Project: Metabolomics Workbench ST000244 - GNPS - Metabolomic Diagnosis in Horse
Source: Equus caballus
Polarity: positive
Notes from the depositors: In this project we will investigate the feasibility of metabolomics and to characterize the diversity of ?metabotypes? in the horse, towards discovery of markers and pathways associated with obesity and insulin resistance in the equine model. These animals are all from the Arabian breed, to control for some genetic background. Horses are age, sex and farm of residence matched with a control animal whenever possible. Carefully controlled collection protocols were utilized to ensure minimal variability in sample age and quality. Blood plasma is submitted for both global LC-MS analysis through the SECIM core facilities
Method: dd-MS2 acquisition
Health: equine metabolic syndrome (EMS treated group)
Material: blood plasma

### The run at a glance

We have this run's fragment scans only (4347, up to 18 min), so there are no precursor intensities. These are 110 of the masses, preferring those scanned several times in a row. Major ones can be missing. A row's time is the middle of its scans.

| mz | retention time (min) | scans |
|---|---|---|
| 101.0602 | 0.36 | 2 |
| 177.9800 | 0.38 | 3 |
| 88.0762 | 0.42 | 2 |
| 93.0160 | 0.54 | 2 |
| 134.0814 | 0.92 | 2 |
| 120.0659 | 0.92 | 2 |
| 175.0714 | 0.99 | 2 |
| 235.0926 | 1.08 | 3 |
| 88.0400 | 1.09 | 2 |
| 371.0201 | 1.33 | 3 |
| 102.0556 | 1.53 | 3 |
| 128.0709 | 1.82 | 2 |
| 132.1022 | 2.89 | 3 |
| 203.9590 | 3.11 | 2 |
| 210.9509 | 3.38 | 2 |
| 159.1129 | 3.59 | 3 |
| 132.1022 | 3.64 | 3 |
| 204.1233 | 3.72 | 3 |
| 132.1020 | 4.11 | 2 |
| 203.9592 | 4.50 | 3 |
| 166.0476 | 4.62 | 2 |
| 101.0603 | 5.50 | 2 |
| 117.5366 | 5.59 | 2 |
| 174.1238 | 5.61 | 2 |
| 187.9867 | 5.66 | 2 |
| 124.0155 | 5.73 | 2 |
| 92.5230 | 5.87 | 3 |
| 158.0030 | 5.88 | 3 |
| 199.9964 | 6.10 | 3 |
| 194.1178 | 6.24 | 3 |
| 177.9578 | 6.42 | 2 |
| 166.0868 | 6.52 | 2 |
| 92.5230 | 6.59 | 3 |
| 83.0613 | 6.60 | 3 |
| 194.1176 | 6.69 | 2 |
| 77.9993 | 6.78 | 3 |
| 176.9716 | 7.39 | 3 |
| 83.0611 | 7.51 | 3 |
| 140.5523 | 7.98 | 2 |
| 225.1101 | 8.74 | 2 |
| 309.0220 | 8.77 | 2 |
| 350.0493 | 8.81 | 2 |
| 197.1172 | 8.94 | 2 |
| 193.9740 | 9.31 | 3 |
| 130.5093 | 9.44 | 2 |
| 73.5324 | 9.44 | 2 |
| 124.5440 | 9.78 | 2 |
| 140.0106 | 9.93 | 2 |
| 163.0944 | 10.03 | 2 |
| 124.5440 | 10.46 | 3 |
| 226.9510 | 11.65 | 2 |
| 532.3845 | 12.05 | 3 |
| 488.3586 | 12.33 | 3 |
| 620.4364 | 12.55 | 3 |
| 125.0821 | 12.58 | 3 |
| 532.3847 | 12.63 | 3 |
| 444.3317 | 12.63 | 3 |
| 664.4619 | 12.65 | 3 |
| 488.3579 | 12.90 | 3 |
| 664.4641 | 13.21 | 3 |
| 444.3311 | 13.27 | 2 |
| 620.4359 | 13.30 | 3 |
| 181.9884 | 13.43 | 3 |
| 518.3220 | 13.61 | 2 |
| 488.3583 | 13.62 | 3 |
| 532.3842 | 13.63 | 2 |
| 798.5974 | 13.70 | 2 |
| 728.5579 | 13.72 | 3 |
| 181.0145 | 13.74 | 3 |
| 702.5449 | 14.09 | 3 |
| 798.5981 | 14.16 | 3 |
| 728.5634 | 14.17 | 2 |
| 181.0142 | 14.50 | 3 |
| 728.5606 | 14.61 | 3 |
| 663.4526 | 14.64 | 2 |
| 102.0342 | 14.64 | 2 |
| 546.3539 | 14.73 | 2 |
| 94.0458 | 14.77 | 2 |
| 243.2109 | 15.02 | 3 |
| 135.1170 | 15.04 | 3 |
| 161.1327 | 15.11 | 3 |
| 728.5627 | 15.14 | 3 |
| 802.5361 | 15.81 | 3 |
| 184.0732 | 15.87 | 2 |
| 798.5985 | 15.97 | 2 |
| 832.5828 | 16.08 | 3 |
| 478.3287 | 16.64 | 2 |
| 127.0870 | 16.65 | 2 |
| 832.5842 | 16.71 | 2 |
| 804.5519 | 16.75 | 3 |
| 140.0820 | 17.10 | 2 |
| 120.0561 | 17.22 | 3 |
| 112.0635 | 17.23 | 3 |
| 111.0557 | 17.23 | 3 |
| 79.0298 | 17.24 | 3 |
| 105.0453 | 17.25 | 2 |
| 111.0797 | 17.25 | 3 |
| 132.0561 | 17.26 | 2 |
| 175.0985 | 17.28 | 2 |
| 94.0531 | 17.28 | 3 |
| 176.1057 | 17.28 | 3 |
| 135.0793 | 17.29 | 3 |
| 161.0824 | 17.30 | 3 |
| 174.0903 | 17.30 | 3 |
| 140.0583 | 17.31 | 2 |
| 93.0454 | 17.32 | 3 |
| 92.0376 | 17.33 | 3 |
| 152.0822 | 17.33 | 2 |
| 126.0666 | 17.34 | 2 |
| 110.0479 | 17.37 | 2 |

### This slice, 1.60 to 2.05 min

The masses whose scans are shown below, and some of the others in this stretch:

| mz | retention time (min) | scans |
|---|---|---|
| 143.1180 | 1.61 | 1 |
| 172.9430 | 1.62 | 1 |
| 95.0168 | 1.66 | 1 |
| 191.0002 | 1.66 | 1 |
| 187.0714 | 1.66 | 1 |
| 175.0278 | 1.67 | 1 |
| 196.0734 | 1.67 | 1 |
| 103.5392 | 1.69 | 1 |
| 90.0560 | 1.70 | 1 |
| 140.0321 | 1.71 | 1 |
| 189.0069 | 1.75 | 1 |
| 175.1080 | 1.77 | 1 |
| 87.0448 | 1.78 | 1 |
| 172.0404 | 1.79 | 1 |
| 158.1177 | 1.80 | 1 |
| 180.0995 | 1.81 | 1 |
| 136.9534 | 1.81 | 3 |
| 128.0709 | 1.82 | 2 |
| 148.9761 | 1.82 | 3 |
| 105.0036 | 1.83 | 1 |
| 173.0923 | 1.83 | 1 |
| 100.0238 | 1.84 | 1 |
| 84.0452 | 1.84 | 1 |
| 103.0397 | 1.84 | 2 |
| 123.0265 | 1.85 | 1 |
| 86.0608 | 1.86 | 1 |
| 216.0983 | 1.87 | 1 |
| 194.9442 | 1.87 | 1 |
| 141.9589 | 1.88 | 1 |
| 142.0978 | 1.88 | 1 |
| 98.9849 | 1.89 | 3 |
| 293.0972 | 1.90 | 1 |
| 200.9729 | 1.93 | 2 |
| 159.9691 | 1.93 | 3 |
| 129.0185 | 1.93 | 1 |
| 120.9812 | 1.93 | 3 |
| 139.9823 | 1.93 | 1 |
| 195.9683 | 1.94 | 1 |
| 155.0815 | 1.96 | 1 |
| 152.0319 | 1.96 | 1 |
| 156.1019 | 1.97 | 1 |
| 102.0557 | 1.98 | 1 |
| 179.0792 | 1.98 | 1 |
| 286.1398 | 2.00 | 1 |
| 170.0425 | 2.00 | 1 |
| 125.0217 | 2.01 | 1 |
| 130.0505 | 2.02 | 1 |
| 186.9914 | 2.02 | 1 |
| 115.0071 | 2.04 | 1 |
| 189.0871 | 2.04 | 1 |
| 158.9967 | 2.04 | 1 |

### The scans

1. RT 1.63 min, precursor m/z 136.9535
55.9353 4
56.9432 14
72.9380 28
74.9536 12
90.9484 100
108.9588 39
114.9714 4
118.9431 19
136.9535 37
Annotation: Likely inorganic or metal-containing ion.

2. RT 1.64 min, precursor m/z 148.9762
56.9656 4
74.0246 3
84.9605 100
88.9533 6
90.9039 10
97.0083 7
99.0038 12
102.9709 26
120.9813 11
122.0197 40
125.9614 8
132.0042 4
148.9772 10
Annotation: Likely inorganic or metal-containing ion.

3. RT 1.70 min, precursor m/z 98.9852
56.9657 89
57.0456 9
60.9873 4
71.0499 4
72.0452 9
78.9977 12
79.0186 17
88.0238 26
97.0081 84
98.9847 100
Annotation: No annotation.

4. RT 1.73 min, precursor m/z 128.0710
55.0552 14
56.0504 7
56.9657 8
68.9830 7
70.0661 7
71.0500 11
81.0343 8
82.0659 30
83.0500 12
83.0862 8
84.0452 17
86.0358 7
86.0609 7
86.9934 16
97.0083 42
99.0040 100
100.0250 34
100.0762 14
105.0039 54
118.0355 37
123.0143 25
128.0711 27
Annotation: Precursor loses CO to 100.0762, CH3NO to 83.0500, CH2O2 to 82.0659. Composition C6H10NO2+; not identified further. Another ion of the same compound would help confirm this. Some main peaks are unassigned, so the spectrum may be mixed.

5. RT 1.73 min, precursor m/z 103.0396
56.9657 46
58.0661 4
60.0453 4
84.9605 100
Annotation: C4H7O3+; most likely C4H6O3 as [M+H]+. No structure assigned. Some main peaks are unassigned, so the spectrum may be mixed.

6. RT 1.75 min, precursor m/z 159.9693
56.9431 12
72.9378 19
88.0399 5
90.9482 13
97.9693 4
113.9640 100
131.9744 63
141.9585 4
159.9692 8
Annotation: Likely inorganic or metal-containing ion.

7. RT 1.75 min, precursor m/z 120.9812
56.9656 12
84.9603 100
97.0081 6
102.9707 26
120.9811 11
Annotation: Likely inorganic or metal-containing ion.

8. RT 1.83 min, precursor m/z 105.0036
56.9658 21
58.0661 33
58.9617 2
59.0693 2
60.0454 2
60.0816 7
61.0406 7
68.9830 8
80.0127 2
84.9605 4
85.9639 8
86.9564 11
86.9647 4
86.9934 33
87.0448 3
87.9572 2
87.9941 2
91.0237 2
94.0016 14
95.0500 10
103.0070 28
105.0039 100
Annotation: Precursor loses H2O to 86.9934, 2 H2O to 68.9830.

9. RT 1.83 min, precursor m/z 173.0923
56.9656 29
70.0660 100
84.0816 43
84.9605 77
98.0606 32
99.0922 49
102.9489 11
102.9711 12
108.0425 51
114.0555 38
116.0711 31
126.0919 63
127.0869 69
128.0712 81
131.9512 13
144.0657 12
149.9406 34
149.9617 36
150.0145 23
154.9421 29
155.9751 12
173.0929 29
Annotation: Precursor loses CH3NO to 128.0712, CH2O2 to 127.0869, C2H2O3 to 99.0922, C2H5NO2 to 98.0606. Fragment formulas: 128.0712 C6H10NO2+, 70.0660 C4H8N+. C7H13N2O3+; most likely C7H12N2O3 as [M+H]+. No structure assigned. Likely class: Carboxylic acids and derivatives.

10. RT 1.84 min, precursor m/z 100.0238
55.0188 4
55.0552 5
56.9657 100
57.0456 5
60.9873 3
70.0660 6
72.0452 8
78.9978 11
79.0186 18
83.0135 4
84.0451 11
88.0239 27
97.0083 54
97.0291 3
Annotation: Unknown.

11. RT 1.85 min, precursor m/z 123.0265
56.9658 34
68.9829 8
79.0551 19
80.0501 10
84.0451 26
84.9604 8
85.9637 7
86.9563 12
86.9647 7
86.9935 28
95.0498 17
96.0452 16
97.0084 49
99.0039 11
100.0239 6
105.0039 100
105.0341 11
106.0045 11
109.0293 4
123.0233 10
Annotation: No confident match or formula.

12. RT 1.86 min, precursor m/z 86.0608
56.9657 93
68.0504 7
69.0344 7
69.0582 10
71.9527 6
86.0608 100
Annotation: Assigned product ions: 69.0344 C4H5O+, 68.0504 C4H6N+. C4H8NO+; most likely C4H7NO as [M+H]+. No structure assigned.

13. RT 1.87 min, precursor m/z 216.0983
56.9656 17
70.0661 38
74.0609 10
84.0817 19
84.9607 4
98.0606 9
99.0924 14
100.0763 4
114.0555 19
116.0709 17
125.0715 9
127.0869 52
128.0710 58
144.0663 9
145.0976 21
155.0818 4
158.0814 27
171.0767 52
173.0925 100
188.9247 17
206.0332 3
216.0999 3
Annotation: Precursor loses HNCO to 173.0925, CH3NO to 171.0767. Fragments: 173.0925 C7H13N2O3+, 128.0710 C6H10NO2+, 127.0869 C6H11N2O+. C8H14N3O4+; most likely C8H13N3O4 as [M+H]+. No structure assigned. Likely class: Carboxylic acids and derivatives.

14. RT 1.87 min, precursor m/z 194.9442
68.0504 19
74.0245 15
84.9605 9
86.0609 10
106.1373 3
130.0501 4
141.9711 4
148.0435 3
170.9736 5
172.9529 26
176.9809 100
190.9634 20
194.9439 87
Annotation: Likely inorganic or metal-containing ion.

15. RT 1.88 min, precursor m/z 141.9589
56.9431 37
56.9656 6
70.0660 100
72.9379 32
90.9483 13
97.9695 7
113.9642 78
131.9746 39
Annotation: Likely inorganic or metal-containing ion.

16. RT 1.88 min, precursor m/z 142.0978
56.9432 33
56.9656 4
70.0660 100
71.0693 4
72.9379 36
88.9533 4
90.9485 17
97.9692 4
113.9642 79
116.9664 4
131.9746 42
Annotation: Composition C6H12N3O+; not identified further. Some main peaks are unassigned, so the spectrum may be mixed.

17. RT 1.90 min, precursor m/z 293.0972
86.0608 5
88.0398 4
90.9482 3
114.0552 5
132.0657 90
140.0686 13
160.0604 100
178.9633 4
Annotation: Fragments: 160.0604 C6H10NO4+, 132.0657 C5H10NO3+. Best structure, with high confidence: EDTA, O=C(O)CN(CCN(CC(=O)O)CC(=O)O)CC(=O)O (C10H16N2O8, [M+H]+). Likely class: Carboxylic acids and derivatives.
Possible structures for C10H16N2O8 [M+H]+ (probability):
EDTA, O=C(O)CN(CCN(CC(=O)O)CC(=O)O)CC(=O)O (0.91)
none of these (0.09)

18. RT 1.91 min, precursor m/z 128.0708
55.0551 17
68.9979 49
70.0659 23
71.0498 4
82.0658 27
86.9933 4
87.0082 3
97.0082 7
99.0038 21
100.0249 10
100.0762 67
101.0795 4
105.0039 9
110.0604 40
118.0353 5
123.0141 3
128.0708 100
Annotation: Fragments: 110.0604 C6H8NO+, 100.0762 C5H10NO+, 68.9979 C3HO2+. Composition C6H10NO2+; not identified further. Possibly formed in the source.

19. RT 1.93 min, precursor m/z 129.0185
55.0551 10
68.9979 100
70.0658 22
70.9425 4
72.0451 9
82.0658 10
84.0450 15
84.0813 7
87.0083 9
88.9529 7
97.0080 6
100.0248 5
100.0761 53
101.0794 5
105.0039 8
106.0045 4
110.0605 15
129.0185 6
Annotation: Precursor loses C2H4O2 to 68.9979. Small ions: 87.0083 C3H3O3+.

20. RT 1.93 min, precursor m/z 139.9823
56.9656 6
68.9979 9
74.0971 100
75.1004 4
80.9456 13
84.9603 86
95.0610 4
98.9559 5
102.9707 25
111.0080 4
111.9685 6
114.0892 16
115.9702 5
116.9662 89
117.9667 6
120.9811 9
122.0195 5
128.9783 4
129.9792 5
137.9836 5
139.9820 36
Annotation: Likely inorganic or metal-containing ion.

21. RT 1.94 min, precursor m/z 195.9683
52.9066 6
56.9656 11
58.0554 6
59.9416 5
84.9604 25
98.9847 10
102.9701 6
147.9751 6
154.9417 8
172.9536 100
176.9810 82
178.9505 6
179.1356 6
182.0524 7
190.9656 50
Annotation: Likely inorganic or metal-containing ion.

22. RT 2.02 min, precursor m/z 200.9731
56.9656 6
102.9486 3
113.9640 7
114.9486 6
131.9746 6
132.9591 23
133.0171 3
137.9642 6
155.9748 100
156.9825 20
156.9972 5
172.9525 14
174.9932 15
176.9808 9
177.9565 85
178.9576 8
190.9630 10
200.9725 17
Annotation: Likely inorganic or metal-containing ion.

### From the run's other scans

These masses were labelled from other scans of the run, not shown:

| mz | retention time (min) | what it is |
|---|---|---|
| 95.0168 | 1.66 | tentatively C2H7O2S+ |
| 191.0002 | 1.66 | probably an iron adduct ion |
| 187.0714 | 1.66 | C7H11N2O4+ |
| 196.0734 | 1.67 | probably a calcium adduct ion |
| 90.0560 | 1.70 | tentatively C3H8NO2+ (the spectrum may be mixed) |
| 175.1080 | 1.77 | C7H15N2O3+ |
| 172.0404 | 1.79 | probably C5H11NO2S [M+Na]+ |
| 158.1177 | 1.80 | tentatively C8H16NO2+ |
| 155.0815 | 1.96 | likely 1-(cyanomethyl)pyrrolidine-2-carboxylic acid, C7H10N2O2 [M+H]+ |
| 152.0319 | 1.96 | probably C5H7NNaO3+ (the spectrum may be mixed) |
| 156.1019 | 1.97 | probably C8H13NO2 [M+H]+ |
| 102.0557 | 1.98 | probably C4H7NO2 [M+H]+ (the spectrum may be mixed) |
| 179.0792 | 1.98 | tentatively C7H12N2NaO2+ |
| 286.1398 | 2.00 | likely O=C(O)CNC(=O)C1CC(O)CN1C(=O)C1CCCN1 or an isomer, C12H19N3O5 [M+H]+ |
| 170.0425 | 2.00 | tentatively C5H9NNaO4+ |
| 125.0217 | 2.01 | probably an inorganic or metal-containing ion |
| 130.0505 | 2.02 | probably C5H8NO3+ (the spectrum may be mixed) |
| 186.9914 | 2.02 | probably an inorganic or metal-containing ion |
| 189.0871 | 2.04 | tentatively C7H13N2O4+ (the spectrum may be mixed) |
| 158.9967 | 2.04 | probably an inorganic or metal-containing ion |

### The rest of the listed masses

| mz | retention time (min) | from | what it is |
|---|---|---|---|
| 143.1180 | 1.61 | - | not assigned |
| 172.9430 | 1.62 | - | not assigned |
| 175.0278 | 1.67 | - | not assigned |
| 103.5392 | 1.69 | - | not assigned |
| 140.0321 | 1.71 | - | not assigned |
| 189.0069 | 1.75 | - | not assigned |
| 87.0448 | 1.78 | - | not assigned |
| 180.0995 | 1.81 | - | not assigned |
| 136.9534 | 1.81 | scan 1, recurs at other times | probably an inorganic or metal-containing ion (perhaps background, or a peak's tail) |
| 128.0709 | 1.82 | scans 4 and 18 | probably C6H10NO2+ (the spectrum may be mixed) |
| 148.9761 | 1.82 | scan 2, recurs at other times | probably an inorganic or metal-containing ion (perhaps background, or a peak's tail) |
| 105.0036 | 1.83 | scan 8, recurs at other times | not assigned (perhaps background, or a peak's tail) |
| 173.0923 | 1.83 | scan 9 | probably C7H12N2O3 [M+H]+ |
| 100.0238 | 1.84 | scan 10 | not assigned |
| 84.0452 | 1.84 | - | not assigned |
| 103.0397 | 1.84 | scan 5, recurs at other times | probably C4H6O3 [M+H]+ (the spectrum may be mixed) (perhaps background, or a peak's tail) |
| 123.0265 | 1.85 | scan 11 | not assigned |
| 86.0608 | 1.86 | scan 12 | probably C4H7NO [M+H]+ |
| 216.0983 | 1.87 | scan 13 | probably C8H13N3O4 [M+H]+ |
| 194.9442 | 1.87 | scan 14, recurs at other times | probably an inorganic or metal-containing ion (perhaps background, or a peak's tail) |
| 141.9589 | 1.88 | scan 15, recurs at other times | probably an inorganic or metal-containing ion (perhaps background, or a peak's tail) |
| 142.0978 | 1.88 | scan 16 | probably C6H12N3O+ (the spectrum may be mixed) |
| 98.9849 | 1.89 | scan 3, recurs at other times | not assigned (perhaps background, or a peak's tail) |
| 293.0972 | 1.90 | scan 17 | EDTA, C10H16N2O8 [M+H]+, usually a lab contaminant |
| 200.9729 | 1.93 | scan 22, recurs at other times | probably an inorganic or metal-containing ion (perhaps background, or a peak's tail) |
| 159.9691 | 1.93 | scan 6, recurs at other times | probably an inorganic or metal-containing ion (perhaps background, or a peak's tail) |
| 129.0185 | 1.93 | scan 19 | not assigned |
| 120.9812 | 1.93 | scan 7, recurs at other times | probably an inorganic or metal-containing ion (perhaps background, or a peak's tail) |
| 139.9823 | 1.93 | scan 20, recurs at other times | probably an inorganic or metal-containing ion (perhaps background, or a peak's tail) |
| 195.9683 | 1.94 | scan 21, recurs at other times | probably an inorganic or metal-containing ion (perhaps background, or a peak's tail) |
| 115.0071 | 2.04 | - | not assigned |